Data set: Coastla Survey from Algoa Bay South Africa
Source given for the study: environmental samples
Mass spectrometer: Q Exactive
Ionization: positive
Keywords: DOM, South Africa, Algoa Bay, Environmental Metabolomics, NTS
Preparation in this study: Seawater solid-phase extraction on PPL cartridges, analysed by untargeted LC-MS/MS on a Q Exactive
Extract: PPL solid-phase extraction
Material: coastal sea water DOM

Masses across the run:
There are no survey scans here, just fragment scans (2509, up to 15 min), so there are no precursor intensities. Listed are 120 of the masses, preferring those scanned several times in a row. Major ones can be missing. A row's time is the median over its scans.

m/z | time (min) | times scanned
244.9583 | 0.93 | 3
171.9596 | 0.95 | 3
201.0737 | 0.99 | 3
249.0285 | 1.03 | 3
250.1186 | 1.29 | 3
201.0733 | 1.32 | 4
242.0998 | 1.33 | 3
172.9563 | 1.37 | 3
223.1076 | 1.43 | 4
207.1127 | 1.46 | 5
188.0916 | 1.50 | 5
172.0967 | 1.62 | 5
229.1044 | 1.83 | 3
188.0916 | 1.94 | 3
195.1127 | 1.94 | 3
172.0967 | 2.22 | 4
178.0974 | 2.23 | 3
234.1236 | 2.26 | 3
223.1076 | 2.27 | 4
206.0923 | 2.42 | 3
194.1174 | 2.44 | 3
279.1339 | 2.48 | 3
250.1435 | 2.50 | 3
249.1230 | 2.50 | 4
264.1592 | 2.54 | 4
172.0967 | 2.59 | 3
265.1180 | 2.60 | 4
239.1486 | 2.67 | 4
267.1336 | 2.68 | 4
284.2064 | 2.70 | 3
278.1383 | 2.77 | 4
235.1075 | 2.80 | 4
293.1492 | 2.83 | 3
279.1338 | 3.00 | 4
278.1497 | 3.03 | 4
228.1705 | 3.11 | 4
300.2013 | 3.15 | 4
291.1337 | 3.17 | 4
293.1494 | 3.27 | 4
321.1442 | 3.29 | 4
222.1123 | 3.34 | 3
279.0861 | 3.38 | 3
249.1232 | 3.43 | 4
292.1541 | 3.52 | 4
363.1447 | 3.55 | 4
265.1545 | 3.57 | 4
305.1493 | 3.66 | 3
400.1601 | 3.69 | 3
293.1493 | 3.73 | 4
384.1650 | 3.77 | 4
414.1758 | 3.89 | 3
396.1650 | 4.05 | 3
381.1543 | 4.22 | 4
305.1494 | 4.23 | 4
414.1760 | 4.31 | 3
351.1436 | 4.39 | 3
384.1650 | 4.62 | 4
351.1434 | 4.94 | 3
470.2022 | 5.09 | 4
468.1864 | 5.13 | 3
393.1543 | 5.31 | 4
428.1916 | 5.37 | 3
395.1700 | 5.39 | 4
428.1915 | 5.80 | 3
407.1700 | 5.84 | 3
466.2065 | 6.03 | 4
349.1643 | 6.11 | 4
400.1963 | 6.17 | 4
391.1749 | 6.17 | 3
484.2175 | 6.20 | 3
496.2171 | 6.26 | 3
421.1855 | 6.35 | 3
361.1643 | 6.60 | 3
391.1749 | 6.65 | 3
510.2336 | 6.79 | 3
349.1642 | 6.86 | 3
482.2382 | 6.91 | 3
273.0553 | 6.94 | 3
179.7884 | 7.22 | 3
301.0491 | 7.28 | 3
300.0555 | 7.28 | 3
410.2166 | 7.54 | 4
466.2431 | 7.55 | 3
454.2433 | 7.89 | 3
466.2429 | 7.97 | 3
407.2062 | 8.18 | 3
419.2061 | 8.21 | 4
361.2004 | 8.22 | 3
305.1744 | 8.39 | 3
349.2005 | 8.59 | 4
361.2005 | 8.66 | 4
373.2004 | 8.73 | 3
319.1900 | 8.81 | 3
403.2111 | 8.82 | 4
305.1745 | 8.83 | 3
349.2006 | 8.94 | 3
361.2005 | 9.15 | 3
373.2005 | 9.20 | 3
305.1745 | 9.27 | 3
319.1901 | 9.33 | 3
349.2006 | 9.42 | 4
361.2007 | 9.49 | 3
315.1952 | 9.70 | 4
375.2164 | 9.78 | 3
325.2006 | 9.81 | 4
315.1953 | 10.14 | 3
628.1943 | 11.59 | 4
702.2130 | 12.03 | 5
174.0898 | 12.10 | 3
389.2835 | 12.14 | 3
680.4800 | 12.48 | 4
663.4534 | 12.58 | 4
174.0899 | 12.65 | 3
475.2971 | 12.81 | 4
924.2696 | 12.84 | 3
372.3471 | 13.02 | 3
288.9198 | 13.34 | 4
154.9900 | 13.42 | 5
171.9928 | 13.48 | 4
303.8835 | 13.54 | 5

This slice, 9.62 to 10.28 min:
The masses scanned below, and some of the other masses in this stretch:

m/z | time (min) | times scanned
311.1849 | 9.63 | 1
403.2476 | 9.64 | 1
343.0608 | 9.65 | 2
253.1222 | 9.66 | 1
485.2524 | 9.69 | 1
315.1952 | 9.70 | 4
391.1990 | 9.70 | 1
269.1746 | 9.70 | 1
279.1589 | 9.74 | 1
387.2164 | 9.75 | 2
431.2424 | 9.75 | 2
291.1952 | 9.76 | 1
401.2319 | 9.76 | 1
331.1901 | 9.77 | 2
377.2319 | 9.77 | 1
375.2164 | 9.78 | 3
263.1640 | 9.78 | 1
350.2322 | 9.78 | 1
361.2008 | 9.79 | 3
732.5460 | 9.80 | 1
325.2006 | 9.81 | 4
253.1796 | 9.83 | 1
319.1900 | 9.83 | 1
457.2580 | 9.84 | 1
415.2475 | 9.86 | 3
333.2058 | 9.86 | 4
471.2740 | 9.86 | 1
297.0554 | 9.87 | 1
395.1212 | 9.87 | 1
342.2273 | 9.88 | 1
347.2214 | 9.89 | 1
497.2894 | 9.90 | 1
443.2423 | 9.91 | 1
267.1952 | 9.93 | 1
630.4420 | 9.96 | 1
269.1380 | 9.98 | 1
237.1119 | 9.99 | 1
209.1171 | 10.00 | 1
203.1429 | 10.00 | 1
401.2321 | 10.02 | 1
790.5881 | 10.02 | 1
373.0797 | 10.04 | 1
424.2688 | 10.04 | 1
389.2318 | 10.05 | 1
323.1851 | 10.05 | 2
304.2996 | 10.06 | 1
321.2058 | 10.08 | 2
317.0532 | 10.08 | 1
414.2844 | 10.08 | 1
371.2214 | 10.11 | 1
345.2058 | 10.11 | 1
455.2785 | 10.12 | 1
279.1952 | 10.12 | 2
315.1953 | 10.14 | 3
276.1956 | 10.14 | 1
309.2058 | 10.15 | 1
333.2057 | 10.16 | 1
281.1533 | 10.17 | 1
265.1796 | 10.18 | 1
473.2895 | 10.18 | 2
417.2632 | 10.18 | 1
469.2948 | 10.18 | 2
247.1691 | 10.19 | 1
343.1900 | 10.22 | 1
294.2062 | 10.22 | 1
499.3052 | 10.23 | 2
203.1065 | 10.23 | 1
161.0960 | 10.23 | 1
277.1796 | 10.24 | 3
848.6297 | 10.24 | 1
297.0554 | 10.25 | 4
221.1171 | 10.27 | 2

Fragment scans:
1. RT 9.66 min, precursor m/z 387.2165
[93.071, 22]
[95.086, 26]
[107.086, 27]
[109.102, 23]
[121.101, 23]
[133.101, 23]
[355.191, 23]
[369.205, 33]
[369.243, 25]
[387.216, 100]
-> The ion is C23H31O5+.

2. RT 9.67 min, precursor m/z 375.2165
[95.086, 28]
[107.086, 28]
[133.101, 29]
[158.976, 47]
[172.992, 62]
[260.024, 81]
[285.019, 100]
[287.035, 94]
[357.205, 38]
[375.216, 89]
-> Precursor loses H2O to 357.205. C22H31O5+; most likely C22H30O5 as [M+H]+. No structure assigned.

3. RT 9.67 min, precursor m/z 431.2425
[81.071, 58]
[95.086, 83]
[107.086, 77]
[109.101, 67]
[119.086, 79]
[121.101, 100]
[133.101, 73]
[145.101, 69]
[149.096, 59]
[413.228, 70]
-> Level 3: related to the [M+H]+ ion of Bufarenogin, CC12CCC(O)CC1CCC1C2C(=O)C(O)C2(C)C(c3ccc(=O)oc3)CCC12O, with +CH2 (+14.0157 Da). (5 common, 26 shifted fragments) Formula C25H34O6, [M+H]+. The formula is firmer than the structure.

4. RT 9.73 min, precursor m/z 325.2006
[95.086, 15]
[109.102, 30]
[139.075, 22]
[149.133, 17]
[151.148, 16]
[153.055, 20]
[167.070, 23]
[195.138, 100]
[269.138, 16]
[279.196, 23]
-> The ion is C18H29O5+.

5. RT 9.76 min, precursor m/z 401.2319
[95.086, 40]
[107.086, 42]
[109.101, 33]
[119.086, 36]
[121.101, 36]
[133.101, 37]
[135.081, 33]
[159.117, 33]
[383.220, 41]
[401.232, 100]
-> The ion is C24H33O5+.

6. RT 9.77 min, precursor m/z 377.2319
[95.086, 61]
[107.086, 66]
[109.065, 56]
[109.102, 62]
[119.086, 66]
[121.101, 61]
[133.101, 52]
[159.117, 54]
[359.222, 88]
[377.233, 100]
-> C22H33O5+; most likely C22H32O5 as [M+H]+. No structure assigned.

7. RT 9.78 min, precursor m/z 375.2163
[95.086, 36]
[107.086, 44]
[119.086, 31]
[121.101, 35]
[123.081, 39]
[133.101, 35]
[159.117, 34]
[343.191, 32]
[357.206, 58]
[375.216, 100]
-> The ion is C22H31O5+.

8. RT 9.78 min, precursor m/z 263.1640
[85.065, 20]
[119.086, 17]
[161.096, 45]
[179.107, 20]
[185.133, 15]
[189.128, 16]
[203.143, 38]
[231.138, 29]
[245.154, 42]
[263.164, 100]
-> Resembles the [M+H]+ spectrum of Terrecyclic Acid (C=C1C(=O)CC2C3CCC(C(=O)O)C12CC3(C)C, m/z 249.1485); the precursor differs by +CH2. (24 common, 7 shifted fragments) Likely C16H22O3, observed as [M+H]+. The formula is firmer than the structure.

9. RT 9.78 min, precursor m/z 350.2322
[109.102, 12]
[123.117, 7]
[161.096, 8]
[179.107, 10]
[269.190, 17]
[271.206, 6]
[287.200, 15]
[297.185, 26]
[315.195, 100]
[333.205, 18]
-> C20H32NO4+; most likely C20H28O4 as [M+NH4]+. No structure assigned.

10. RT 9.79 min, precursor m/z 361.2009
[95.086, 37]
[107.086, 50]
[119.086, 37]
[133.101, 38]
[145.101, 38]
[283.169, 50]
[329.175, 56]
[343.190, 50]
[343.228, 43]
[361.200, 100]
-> The ion is C21H29O5+.

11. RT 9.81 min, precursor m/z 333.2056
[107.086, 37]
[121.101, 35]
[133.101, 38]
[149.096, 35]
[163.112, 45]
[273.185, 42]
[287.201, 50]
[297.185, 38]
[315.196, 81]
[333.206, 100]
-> Comes out with scan 9, and together they fit one molecule, C20H28O4, as [M+NH4]+ there and [M+H]+ here. So this ion is probably C20H29O4+.

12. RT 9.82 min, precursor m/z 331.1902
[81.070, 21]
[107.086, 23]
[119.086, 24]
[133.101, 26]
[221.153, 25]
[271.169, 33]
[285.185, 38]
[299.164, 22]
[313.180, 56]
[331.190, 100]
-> The ion is C20H27O4+.

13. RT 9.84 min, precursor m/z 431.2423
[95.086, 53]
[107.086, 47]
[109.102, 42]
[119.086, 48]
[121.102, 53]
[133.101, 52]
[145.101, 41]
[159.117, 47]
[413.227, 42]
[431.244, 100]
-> C25H35O6+; most likely C25H34O6 as [M+H]+. No structure assigned.

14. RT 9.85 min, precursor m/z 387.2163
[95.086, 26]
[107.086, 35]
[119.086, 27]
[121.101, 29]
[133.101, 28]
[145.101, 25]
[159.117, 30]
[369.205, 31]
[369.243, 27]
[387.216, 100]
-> The ion is C23H31O5+.

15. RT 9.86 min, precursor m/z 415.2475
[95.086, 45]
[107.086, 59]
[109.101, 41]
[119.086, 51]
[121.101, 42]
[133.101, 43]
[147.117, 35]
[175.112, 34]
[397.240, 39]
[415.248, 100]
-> C25H35O5+; most likely C25H34O5 as [M+H]+. No structure assigned.

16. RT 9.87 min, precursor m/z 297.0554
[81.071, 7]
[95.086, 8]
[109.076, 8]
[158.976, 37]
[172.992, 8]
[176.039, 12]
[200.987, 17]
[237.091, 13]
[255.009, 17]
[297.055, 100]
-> imazalil, C=CCOC(Cn1ccnc1)c1ccc(Cl)cc1Cl or a close isomer (C14H14Cl2N2O, [M+H]+).
Candidates for C14H14Cl2N2O [M+H]+, with the chance of each: 0.46 imazalil, C=CCOC(Cn1ccnc1)c1ccc(Cl)cc1Cl; 0.54 something else

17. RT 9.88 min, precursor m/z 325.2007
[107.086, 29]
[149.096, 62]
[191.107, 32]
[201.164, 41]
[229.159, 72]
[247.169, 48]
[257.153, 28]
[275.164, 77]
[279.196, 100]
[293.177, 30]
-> The ion is C18H29O5+.

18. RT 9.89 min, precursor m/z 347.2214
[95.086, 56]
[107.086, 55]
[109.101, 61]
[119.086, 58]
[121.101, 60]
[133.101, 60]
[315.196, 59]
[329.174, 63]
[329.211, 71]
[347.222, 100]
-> The ion is C21H31O4+.

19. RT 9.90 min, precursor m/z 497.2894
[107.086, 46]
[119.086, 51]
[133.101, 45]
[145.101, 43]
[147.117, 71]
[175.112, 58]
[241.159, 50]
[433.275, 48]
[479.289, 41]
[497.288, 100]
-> The ion is C30H41O6+.

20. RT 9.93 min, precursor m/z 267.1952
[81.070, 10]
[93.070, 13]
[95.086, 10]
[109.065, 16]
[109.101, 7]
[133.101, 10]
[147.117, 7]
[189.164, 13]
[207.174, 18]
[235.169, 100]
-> The ion is C16H27O3+.

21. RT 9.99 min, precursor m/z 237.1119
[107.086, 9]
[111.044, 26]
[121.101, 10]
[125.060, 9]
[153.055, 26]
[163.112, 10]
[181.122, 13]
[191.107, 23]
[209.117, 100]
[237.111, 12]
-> The ion is C13H17O4+.

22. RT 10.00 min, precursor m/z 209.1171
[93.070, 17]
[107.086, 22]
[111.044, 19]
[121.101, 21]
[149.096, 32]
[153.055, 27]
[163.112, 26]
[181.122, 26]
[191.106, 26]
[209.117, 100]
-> The ion is C12H17O3+.

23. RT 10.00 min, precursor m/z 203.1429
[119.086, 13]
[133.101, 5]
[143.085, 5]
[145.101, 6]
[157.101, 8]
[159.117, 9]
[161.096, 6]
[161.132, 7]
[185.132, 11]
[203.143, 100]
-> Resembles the [M+H-2H2O]+ spectrum of Dihydrojasmonic Acid (CCCCCC1C(=O)CCC1CC(=O)O, m/z 177.1274); the precursor differs by +C2H2. (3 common, 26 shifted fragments) That gives C14H19O+. Most simply C2H2 more (two carbons and a double bond), position undetermined. The formula is firmer than the structure.

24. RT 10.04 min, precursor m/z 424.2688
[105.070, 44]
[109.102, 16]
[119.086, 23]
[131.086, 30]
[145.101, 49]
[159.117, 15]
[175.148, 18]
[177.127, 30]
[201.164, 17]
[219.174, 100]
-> Fragments with one fitting formula: 131.086 C10H11+, 119.086 C9H11+, 109.102 C8H13+, 105.070 C8H9+. Tentative formulas, best first: C23H38NO6+, score 0.85. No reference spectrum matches.

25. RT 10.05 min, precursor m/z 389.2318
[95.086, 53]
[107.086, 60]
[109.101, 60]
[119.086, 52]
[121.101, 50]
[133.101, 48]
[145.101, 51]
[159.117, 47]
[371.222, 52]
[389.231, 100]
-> The ion is C23H33O5+.

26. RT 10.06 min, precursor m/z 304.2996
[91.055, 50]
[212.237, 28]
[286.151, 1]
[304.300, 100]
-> The ion is C21H38N+.

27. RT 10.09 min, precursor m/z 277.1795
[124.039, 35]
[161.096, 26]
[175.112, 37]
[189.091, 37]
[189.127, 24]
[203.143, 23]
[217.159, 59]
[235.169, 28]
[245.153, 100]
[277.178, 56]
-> The ion is C17H25O3+.

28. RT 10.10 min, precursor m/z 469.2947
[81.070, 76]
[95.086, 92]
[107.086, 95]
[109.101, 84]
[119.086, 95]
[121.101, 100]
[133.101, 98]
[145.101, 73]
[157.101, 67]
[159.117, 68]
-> Tentative composition C29H41O5+.

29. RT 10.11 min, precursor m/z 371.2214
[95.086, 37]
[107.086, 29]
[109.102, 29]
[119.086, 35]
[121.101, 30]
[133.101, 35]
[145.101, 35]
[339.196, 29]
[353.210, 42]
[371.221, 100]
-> The ion is C23H31O4+.

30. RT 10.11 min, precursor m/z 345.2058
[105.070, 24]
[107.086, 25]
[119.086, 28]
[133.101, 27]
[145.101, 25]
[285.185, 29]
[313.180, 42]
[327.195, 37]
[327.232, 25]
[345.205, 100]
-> The ion is C21H29O4+.

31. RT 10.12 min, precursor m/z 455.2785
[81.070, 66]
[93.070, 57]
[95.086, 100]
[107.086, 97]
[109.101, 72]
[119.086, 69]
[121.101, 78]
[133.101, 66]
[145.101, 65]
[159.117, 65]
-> Tentative composition C28H39O5+.

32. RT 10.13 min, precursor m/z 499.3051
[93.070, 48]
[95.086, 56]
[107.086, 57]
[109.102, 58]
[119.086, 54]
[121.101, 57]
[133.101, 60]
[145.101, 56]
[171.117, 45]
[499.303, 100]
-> The ion is C30H43O6+.

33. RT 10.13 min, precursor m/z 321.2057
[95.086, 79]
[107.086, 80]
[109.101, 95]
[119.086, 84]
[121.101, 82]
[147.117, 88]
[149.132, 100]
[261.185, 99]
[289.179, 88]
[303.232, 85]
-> The ion is C19H29O4+.

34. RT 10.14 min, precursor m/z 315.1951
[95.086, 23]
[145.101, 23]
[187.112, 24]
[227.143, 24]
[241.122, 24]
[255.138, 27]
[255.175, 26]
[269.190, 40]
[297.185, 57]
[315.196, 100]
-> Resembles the [M+H-2H2O]+ spectrum of 7-hydroxy-10-(hydroxymethyl)-4,8,11,15-tetramethylbicyclo[11.2.0]pentadeca-4,8,14-trien-6-one (CC1=CC(=O)C(O)C(C)=CC(CO)C(C)CC2C=C(C)C2CC1, m/z 283.2056); the precursor differs by +O2. 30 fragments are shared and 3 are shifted. That gives C20H27O3+. The formula is firmer than the structure.

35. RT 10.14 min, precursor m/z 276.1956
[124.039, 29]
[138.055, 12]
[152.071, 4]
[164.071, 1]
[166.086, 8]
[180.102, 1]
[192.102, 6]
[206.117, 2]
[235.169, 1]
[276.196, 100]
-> The ion is C17H26NO2+.

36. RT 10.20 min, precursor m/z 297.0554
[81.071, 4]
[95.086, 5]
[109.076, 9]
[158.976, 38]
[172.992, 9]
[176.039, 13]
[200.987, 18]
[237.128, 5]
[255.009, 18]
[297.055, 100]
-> Precursor loses C3H6 to 255.009. Likely imazalil, C=CCOC(Cn1ccnc1)c1ccc(Cl)cc1Cl or a close isomer (C14H14Cl2N2O, [M+H]+). A better scan would help confirm this.
Candidates for C14H14Cl2N2O [M+H]+, with the chance of each: 0.38 imazalil, C=CCOC(Cn1ccnc1)c1ccc(Cl)cc1Cl; 0.62 something else

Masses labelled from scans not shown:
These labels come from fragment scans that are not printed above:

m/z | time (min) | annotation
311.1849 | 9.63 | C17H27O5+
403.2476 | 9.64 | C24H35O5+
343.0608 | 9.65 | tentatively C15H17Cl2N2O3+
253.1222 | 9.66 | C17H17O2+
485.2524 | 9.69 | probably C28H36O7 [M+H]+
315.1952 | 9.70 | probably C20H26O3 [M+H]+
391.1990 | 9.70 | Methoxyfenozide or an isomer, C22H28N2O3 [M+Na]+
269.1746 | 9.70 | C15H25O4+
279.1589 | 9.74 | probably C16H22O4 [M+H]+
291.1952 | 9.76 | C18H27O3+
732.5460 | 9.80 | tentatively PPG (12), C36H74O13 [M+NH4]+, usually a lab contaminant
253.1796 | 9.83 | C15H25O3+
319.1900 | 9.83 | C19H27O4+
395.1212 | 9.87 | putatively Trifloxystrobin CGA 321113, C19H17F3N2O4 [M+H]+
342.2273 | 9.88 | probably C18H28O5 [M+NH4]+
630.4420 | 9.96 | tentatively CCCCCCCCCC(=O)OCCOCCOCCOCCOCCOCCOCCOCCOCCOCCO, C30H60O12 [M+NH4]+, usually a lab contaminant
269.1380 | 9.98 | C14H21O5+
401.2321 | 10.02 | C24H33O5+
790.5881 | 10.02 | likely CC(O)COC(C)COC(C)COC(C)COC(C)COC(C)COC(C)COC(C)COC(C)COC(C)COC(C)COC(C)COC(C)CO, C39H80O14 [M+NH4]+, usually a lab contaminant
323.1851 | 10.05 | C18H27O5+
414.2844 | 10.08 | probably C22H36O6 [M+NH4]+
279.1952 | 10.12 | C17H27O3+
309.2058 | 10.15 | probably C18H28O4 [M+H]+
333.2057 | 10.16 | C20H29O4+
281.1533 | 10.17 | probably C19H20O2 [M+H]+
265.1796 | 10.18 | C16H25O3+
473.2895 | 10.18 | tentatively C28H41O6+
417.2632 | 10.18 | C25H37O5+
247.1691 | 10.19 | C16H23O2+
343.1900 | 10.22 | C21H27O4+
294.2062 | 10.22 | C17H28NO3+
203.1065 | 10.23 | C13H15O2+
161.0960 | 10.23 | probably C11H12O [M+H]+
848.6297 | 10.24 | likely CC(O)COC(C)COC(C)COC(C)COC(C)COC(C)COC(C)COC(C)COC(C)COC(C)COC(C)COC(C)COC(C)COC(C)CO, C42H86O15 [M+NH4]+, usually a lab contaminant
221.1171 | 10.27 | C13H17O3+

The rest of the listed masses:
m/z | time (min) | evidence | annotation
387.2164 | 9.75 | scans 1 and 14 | C23H31O5+
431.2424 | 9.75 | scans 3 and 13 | probably C25H34O6 [M+H]+
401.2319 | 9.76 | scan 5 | C24H33O5+
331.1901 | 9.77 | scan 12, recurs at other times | C20H27O4+ (perhaps background, or a peak's tail)
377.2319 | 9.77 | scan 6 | probably C22H32O5 [M+H]+
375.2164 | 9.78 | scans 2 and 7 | probably C22H30O5 [M+H]+
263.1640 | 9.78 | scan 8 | probably C16H22O3 [M+H]+
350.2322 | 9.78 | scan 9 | probably C20H28O4 [M+NH4]+
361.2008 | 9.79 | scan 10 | C21H29O5+
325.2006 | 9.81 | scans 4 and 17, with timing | probably [M+H]+ of the molecule that gives 342.2273 (C18H28O5)
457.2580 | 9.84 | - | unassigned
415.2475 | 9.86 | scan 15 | probably C25H34O5 [M+H]+
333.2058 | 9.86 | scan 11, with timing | probably [M+H]+ of the molecule that gives 350.2322 (C20H28O4)
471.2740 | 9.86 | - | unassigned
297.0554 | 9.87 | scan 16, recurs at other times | imazalil or an isomer, C14H14Cl2N2O [M+H]+ (perhaps background, or a peak's tail)
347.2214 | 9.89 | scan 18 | C21H31O4+
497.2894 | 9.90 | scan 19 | C30H41O6+
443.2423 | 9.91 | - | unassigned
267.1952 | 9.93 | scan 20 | C16H27O3+
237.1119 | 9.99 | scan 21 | C13H17O4+
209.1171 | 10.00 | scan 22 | C12H17O3+
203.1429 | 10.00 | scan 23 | C14H19O+
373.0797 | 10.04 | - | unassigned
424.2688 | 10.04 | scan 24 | unassigned
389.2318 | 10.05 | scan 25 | C23H33O5+
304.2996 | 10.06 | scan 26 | C21H38N+
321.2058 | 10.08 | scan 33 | C19H29O4+
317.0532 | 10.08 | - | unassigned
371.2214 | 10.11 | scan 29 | C23H31O4+
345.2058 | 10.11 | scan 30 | C21H29O4+
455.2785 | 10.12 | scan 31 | tentatively C28H39O5+
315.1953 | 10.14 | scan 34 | C20H27O3+
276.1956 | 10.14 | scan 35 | C17H26NO2+
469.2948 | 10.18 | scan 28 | tentatively C29H41O5+
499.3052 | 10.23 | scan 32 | C30H43O6+
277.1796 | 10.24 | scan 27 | C17H25O3+
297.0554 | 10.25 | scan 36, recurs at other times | likely imazalil or an isomer, C14H14Cl2N2O [M+H]+ (perhaps background, or a peak's tail)

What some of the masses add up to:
- At 9.78 min, 2 masses probably come from one molecule, C20H28O4: 350.2322 [M+NH4]+ and 333.2058 [M+H]+.
- At 9.88 min, 2 masses probably come from one molecule, C18H28O5: 342.2273 [M+NH4]+ and 325.2006 [M+H]+.